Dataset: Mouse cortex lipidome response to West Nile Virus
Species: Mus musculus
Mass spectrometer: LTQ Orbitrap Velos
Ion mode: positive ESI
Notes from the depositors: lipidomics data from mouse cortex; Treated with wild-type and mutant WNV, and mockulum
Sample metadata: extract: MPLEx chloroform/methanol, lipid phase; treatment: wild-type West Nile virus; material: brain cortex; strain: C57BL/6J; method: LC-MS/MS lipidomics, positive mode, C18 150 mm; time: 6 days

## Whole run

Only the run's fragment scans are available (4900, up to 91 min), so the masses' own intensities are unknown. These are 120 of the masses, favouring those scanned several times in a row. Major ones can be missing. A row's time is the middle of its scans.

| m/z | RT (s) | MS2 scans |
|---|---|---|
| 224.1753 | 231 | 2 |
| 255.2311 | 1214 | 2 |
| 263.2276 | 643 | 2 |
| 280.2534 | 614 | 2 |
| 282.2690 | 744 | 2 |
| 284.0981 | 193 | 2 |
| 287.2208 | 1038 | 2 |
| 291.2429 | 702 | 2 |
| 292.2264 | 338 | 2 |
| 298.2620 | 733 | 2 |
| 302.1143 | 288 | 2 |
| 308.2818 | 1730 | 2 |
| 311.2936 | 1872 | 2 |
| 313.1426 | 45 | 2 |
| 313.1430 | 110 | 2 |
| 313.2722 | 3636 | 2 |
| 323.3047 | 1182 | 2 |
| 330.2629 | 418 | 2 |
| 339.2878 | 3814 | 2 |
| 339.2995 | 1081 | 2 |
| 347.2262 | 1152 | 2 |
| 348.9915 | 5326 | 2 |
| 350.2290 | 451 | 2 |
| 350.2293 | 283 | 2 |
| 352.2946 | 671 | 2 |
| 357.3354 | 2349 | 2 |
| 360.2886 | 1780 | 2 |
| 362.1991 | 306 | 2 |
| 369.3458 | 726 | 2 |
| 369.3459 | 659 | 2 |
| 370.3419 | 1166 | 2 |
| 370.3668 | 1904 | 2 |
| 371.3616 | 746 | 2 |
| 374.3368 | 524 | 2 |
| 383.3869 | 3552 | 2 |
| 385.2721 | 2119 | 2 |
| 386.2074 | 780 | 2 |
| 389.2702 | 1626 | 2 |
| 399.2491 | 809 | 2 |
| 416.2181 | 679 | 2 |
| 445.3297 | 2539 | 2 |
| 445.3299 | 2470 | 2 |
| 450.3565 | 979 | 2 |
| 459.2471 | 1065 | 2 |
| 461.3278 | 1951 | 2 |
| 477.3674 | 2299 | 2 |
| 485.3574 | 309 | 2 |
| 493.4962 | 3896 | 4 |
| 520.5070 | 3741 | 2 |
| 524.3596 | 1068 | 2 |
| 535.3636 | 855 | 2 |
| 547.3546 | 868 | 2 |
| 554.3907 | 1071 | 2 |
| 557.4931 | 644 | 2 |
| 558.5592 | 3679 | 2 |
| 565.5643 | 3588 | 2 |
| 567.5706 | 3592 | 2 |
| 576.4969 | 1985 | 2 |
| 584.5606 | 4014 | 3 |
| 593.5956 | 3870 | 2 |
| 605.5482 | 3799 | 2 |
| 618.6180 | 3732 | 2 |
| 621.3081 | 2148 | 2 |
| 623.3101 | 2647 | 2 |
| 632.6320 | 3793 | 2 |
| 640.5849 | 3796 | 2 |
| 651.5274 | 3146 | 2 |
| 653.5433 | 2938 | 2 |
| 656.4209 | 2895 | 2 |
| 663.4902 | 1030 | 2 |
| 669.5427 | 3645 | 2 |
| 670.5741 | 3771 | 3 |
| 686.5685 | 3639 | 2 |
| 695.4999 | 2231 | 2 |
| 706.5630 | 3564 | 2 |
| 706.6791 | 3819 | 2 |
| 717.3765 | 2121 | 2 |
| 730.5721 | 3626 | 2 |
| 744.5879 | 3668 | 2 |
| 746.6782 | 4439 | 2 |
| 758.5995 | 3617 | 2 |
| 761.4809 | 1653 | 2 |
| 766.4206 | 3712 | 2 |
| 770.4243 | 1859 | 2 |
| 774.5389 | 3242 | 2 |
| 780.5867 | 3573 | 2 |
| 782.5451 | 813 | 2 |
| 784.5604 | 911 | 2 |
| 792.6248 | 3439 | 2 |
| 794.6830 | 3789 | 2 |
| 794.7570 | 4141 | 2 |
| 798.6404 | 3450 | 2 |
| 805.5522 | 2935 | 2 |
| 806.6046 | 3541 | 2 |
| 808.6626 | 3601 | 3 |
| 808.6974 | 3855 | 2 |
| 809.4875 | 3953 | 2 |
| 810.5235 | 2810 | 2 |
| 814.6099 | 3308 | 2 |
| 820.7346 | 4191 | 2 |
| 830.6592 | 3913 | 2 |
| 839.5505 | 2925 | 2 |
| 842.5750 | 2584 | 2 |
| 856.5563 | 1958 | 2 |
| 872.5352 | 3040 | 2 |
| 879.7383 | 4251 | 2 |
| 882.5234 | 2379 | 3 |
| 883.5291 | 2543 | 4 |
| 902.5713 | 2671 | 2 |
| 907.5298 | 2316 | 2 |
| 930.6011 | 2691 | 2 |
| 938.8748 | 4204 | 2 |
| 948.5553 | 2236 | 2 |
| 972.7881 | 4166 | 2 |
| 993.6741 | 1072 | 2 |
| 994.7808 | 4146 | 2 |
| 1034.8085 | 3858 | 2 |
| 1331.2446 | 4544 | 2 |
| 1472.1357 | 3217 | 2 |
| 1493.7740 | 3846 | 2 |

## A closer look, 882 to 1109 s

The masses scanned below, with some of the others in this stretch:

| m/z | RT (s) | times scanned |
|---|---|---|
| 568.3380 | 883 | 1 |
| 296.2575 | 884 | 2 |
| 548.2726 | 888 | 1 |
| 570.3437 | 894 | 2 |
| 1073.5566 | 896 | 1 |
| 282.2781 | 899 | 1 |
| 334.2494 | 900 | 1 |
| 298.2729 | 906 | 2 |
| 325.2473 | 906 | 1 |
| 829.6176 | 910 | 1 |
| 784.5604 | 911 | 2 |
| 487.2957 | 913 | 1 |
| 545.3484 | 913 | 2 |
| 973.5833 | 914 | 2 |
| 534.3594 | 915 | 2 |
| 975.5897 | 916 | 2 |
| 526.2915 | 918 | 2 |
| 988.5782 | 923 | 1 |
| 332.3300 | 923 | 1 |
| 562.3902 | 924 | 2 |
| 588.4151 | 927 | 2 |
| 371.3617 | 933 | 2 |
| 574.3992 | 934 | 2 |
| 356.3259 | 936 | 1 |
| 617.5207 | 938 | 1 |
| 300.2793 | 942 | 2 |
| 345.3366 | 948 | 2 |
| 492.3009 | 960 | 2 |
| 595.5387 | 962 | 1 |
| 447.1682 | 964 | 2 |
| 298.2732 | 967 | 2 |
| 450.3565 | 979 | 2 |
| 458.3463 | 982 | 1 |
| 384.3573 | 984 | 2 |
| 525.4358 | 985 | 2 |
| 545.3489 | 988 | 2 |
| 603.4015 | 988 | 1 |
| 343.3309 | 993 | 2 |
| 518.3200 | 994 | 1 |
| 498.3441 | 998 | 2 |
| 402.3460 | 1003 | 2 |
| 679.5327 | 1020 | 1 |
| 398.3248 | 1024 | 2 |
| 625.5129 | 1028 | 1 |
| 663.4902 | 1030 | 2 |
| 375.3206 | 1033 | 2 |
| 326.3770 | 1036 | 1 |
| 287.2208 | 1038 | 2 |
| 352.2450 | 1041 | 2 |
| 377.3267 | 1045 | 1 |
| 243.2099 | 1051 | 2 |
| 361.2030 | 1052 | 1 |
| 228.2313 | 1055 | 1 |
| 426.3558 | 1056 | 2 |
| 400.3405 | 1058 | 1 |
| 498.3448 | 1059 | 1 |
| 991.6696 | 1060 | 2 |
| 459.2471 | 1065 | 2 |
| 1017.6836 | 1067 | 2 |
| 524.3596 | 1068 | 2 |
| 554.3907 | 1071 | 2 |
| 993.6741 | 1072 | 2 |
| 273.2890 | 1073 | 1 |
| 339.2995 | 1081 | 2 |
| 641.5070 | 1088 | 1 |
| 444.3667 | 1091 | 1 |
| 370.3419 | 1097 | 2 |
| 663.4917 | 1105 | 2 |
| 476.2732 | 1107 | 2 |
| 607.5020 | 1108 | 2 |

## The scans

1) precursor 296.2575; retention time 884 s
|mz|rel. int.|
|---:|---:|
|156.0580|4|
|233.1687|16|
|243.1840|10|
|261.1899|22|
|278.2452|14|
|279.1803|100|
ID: Composition C18H34NO2+; not identified further. This scan alone may not settle the call. Much of the strong signal is not assigned to this ion.

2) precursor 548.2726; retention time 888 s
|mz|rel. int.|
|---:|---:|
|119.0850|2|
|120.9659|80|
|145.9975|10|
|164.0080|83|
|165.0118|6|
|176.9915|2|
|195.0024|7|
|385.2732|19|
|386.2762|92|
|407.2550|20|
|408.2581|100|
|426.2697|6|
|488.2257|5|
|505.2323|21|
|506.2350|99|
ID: Composition C27H44NNaO7P+; not identified further.

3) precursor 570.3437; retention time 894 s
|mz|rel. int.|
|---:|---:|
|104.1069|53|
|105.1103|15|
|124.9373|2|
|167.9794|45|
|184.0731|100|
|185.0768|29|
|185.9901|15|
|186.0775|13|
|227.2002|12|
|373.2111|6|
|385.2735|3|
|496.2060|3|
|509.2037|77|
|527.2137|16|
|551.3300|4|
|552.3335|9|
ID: Tentative composition C30H51NO7P+. What was isolated is the M+2 isotope of that ion.

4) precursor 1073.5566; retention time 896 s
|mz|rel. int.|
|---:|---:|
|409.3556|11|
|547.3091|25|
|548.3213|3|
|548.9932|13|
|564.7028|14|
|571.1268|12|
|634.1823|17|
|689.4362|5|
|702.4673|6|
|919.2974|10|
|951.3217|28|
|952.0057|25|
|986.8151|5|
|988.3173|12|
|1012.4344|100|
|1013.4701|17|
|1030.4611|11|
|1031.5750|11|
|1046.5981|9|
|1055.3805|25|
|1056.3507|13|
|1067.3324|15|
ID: Tentative composition C54H88N2NaO14P2+. This ion alone may not settle the call. Much of the strong signal is not assigned to this ion.

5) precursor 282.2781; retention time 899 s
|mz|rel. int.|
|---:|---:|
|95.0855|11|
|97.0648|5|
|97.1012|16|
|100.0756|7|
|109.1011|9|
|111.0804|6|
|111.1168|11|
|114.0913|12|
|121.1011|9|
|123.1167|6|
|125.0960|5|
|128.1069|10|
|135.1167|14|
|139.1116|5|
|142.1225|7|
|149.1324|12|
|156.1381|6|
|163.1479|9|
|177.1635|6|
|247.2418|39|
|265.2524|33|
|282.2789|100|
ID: A weak lead: FA 18:1 amide, C18H35NO, [M+H]+. (p = 0.53).
Annotated peaks: 95.0855 = C7H11+; 97.0648 = C6H9O+; 97.1012 = C7H13+; 100.0756 = C5H10NO+; 109.1011 = C8H13+; 111.0804 = C7H11O+; 111.1168 = C8H15+; 114.0913 = C6H12NO+; 121.1011 = C9H13+; 123.1167 = C9H15+; 125.0960 = C8H13O+; 128.1069 = C7H14NO+; 135.1167 = C10H15+; 139.1116 = C9H15O+; 142.1225 = C8H16NO+; 149.1324 = C11H17+; 156.1381 = C9H18NO+; 247.2418 = C18H31+ (H2O + NH3 lost); 265.2524 = C18H33O+ (NH3 lost); 282.2789 = C18H36NO+ (precursor)

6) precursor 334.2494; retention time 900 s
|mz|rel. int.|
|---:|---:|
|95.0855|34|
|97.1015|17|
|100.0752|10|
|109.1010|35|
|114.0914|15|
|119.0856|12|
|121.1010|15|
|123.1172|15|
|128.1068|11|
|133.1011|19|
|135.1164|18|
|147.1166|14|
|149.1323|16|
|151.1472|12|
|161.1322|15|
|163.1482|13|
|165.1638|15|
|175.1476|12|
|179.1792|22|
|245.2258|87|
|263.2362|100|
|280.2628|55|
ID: By mass alone: 165.1638 C12H21+, 163.1482 C12H19+, 161.1322 C12H17+, 149.1323 C11H17+, 147.1166 C11H15+, 135.1164 C10H15+, 133.1011 C10H13+, 128.1068 C7H14NO+, 123.1172 C9H15+, 121.1010 C9H13+, 119.0856 C9H11+, 114.0914 C6H12NO+, 109.1010 C8H13+, 97.1015 C7H13+, 95.0855 C7H11+.

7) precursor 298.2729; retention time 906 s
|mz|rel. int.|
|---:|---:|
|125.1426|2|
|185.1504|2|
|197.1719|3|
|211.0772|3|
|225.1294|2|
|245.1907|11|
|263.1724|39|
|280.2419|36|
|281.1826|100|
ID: Composition C18H36NO2+; not identified further. This scan alone may not settle the call. Much of the strong signal is not assigned to this ion.

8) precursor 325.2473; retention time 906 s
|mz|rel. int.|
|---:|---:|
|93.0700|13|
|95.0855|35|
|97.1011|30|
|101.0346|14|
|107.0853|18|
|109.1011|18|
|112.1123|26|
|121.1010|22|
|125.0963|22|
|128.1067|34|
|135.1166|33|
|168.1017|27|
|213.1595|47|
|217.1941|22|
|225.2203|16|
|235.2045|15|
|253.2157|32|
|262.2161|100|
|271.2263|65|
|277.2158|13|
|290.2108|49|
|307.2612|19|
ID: Tentative composition C18H33N2O3+. (p = 0.54).
Annotated peaks: 93.0700 = C7H9+; 95.0855 = C7H11+; 97.1011 = C7H13+; 101.0346 = C3H5N2O2+; 107.0853 = C8H11+; 109.1011 = C8H13+; 112.1123 = C7H14N+; 121.1010 = C9H13+; 125.0963 = C8H13O+; 128.1067 = C7H14NO+; 135.1166 = C10H15+; 168.1017 = C9H14NO2+; 213.1595 = C11H21N2O2+; 217.1941 = C16H25+; 225.2203 = C15H29O+; 235.2045 = C16H27O+ (C2H6N2O2 lost); 253.2157 = C16H29O2+ (C2H4N2O lost); 262.2161 = C17H28NO+ (CH5NO2 lost); 271.2263 = C16H31O3+ (C2H2N2 lost); 290.2108 = C18H28NO2+ (H2O + NH3 lost)

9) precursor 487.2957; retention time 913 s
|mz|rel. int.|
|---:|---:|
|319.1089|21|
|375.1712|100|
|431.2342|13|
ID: Tentatively CC(C)(C)c1cc2c(c(C(C)(C)C)c1)OP(=O)(O)Oc1c(cc(C(C)(C)C)cc1C(C)(C)C)C2 (C29H43O4P, [M+H]+). (p = 0.54). Class: Organic phosphoric acids and derivatives.
Ranked candidates for C29H43O4P [M+H]+: 0.54 CC(C)(C)c1cc2c(c(C(C)(C)C)c1)OP(=O)(O)Oc1c(cc(C(C)(C)C)cc1C(C)(C)C)C2; 0.04 CC(C)(C)c1ccc2c(C(C)(C)C)c1Cc1c(C(C)(C)C)ccc(c1C(C)(C)C)OP(=O)(O)O2; 0.04 COP1(=O)Oc2c(cc(C(C)(C)C)cc2C(C)(C)C)-c2cc(C(C)(C)C)cc(C(C)(C)C)c2O1; 0.04 CC(C)(C)c1cc2c(c(C(C)(C)C)c1)Cc1c(cc(C(C)(C)C)cc1C(C)(C)C)OP(=O)(O)O2; 0.34 none of these
Annotated peaks: 319.1089 = C17H20O4P+; 375.1712 = C21H28O4P+; 431.2342 = C25H36O4P+ (C4H8 lost)

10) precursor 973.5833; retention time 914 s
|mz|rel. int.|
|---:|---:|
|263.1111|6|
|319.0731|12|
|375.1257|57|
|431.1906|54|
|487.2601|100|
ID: Appears at about the same time as scan 9, and together they fit one molecule, C29H43O4P, as [M+H]+ there and [2M+H]+ here. So this ion is probably C58H87O8P2+.
Annotated peaks: 319.0731 = C16H16O5P+; 375.1257 = C20H25O3P2+

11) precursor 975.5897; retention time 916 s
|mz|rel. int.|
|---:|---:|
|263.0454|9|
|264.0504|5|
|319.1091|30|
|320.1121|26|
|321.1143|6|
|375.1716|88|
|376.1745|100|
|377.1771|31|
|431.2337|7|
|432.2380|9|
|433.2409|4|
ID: Tentative composition C58H87O8P2+. What was isolated is the M+2 isotope of that ion.

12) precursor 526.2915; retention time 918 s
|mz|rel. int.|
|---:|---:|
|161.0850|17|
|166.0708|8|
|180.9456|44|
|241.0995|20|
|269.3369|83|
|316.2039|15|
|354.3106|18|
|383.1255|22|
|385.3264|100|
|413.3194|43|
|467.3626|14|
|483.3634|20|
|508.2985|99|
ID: Composition C27H45NO7P+; not identified further. This scan alone may not settle the call.

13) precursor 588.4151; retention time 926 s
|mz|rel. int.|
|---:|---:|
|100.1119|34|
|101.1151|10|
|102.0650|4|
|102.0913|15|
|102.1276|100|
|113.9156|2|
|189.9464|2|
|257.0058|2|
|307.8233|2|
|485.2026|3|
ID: By mass alone: 102.1276 C6H16N+, 102.0913 C5H12NO+, 100.1119 C6H14N+.

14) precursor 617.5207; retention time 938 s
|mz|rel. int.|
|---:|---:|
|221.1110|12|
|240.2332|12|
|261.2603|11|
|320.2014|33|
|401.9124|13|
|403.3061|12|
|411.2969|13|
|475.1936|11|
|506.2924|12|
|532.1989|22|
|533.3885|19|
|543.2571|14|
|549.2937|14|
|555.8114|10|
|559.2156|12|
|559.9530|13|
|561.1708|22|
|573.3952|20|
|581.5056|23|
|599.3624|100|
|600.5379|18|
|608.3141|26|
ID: Composition C36H70N2NaO4+; not identified further. This ion alone may not settle the call. Much of the strong signal is not assigned to this ion.

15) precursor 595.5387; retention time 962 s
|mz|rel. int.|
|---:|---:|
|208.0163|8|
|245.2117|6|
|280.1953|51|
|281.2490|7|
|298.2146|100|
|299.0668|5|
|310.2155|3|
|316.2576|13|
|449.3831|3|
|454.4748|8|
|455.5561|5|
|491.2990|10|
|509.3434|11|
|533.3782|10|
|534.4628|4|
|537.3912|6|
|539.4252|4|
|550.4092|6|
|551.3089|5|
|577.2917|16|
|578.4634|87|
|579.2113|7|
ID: Tentative composition C36H71N2O4+. This scan alone may not settle the call.

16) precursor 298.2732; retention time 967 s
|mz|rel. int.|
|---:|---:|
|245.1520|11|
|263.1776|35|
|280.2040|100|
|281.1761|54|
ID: Tentative composition C18H36NO2+. Much of the strong signal is not assigned to this ion.

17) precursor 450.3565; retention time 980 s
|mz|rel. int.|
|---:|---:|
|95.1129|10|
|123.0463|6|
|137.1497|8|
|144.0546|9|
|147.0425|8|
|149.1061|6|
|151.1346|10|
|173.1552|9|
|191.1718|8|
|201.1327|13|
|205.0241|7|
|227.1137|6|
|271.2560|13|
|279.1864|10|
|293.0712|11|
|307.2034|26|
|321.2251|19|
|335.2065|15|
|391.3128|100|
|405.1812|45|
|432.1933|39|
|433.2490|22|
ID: Composition C27H48NO4+; not identified further. This scan alone may not settle the call.

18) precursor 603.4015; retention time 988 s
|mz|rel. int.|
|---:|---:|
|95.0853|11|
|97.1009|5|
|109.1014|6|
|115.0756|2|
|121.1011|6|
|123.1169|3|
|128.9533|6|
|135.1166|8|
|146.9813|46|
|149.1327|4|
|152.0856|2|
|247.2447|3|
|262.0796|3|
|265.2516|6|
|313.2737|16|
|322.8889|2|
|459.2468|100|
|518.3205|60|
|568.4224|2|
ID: By mass alone: 135.1166 C10H15+, 121.1011 C9H13+, 109.1014 C8H13+, 95.0853 C7H11+.

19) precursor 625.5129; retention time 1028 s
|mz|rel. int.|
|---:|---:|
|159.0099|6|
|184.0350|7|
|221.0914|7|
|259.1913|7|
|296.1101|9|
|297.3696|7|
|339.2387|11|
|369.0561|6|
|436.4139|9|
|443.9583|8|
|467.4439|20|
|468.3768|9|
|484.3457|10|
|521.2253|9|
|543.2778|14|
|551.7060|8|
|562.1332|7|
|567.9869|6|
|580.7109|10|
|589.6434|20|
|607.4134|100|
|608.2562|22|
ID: Tentative composition C36H69N2O6+. This ion alone may not settle the call. Much of the strong signal is not assigned to this ion.

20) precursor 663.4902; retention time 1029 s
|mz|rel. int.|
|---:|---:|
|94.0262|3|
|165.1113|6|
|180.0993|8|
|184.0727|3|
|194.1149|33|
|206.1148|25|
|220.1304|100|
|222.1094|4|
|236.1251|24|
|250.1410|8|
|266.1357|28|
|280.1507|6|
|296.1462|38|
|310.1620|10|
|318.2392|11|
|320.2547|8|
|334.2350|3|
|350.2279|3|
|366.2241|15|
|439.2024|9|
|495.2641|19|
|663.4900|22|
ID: Tentative composition C36H68N2NaO7+. (p = 0.55).
Annotated peaks: 165.1113 = C7H17O4+; 180.0993 = C8H15NNaO2+; 194.1149 = C9H17NNaO2+; 206.1148 = C10H17NNaO2+; 220.1304 = C11H19NNaO2+; 236.1251 = C11H19NNaO3+; 250.1410 = C12H21NNaO3+; 266.1357 = C12H21NNaO4+; 280.1507 = C13H23NNaO4+; 296.1462 = C13H23NNaO5+; 310.1620 = C14H25NNaO5+; 318.2392 = C18H33NNaO2+; 320.2547 = C18H35NNaO2+; 366.2241 = C18H33NNaO5+; 663.4900 = C36H68N2NaO7+ (precursor)

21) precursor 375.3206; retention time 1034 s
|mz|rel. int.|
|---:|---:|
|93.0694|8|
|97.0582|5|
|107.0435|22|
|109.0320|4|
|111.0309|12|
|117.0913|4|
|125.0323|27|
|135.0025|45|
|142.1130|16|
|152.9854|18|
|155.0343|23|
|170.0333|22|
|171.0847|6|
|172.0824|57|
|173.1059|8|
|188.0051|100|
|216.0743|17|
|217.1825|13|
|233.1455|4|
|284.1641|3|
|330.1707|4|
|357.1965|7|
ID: By mass alone: 155.0343 C7H7O4+, 93.0694 C7H9+.

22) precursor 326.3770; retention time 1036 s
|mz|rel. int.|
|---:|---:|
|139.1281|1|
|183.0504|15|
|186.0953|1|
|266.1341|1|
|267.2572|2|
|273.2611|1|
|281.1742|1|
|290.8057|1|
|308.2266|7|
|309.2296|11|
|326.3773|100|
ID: Tentative composition C22H48N+.

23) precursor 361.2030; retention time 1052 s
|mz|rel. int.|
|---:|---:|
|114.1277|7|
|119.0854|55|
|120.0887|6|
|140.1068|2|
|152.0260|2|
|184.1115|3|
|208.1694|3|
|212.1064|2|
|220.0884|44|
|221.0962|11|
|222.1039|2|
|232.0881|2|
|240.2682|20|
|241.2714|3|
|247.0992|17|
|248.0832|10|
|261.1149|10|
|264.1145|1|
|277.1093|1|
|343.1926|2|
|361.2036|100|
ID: By mass alone: 119.0854 C9H11+, 114.1277 C7H16N+.

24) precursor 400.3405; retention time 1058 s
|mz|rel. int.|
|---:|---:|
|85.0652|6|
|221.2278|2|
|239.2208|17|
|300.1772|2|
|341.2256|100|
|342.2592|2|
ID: Tentative composition C23H46NO4+. This scan alone may not settle the call. Much of the strong signal is not assigned to this ion.

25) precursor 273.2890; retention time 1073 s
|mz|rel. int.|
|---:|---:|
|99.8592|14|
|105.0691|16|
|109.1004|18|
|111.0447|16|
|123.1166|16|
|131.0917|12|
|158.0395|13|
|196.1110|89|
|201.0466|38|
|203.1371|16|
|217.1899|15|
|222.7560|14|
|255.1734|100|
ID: No confident match or formula.

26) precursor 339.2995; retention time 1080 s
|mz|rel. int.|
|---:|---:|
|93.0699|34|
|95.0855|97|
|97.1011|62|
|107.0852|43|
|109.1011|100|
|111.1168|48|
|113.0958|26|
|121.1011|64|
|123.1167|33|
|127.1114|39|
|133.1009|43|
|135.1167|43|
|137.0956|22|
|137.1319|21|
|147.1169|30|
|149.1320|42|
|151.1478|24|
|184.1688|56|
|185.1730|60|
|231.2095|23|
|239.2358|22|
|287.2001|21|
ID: Ranked ion formulas (unconfirmed): C20H39N2O2+, score 0.68. Under C20H39N2O2+: assigned ions: 239.2358 C16H31O+, 231.2095 C17H27+, 184.1688 C11H22NO+, 151.1478 C11H19+, 149.1320 C11H17+, 147.1169 C11H15+, 137.1319 C10H17+, 137.0956 C9H13O+, 135.1167 C10H15+, 133.1009 C10H13+, 127.1114 C8H15O+, 123.1167 C9H15+, 121.1011 C9H13+, 113.0958 C7H13O+, 111.1168 C8H15+, 109.1011 C8H13+, 107.0852 C8H11+, 97.1011 C7H13+, 95.0855 C7H11+, 93.0699 C7H9+.

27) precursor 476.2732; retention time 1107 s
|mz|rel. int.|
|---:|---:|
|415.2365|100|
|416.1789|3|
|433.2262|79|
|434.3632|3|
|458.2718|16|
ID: Tentative composition C21H44NNaO7P+. Much of the strong signal is not assigned to this ion.

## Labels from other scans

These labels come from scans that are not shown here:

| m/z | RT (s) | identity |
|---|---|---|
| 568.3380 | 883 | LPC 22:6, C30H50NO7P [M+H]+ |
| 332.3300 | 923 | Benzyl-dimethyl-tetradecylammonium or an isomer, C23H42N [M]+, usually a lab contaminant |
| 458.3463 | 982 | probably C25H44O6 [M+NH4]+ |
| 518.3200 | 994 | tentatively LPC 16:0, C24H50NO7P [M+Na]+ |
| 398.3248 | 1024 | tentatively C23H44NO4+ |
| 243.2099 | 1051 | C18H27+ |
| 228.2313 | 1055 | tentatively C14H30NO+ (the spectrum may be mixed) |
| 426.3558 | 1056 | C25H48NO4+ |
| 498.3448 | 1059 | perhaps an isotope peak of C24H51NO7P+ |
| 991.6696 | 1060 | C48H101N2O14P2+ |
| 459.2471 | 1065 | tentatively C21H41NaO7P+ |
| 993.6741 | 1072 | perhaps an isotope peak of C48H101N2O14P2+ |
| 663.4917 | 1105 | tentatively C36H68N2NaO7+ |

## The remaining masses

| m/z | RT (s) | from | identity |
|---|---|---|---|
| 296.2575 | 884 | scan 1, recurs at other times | probably C18H34NO2+ (the spectrum may be mixed) (perhaps background, or a peak's tail) |
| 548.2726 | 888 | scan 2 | probably C27H44NNaO7P+ |
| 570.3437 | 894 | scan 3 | perhaps an isotope peak of C30H51NO7P+ |
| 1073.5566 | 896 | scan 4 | tentatively C54H88N2NaO14P2+ (the spectrum may be mixed) |
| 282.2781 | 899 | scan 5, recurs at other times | tentatively FA 18:1 amide, C18H35NO [M+H]+, usually a lab contaminant (perhaps background, or a peak's tail) |
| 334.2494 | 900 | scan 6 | no label |
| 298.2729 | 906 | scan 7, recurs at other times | probably C18H36NO2+ (the spectrum may be mixed) (perhaps background, or a peak's tail) |
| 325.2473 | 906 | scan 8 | tentatively C18H33N2O3+ |
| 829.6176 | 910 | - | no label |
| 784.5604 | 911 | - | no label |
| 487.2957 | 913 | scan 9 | tentatively CC(C)(C)c1cc2c(c(C(C)(C)C)c1)OP(=O)(O)Oc1c(cc(C(C)(C)C)cc1C(C)(C)C)C2, C29H43O4P [M+H]+, usually a lab contaminant |
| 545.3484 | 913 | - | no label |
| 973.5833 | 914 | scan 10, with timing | probably [2M+H]+ of the molecule that gives 487.2957 (C29H43O4P), usually a lab contaminant |
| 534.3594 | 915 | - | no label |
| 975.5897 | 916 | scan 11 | perhaps an isotope peak of C58H87O8P2+ |
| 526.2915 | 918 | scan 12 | probably C27H45NO7P+ |
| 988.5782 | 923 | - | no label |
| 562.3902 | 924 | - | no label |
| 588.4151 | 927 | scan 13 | no label |
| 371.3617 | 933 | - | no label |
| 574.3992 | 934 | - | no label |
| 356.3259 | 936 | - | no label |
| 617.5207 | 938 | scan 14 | probably C36H70N2NaO4+ (the spectrum may be mixed) |
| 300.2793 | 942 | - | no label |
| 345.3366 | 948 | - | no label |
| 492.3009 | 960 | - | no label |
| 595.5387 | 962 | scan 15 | tentatively C36H71N2O4+ |
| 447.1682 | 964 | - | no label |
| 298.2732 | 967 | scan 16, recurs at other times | tentatively C18H36NO2+ (the spectrum may be mixed) (perhaps background, or a peak's tail) |
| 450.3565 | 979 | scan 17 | probably C27H48NO4+ |
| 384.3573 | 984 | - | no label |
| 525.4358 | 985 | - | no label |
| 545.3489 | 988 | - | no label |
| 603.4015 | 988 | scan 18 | no label |
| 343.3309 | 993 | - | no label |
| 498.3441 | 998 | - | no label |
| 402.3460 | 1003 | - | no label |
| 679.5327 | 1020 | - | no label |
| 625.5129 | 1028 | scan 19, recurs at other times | tentatively C36H69N2O6+ (the spectrum may be mixed) (perhaps background, or a peak's tail) |
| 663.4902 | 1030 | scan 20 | tentatively C36H68N2NaO7+ |
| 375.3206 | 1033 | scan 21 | no label |
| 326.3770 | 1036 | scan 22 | tentatively C22H48N+ |
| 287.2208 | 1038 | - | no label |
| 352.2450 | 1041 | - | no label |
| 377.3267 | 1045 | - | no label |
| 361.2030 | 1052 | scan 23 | no label |
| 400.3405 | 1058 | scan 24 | tentatively C23H46NO4+ (the spectrum may be mixed) |
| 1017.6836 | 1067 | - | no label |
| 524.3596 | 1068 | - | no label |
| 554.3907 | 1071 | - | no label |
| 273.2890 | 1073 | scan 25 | no label |
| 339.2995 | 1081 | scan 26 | no label |
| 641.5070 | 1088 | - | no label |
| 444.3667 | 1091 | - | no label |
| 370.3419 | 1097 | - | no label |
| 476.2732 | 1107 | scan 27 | tentatively C21H44NNaO7P+ (the spectrum may be mixed) |
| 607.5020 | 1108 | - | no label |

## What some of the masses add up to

- At 913 s, 2 masses probably come from one molecule, tentatively CC(C)(C)c1cc2c(c(C(C)(C)C)c1)OP(=O)(O)Oc1c(cc(C(C)(C)C)cc1C(C)(C)C)C2 (C29H43O4P), usually a lab contaminant: 487.2957 [M+H]+ and 973.5833 [2M+H]+.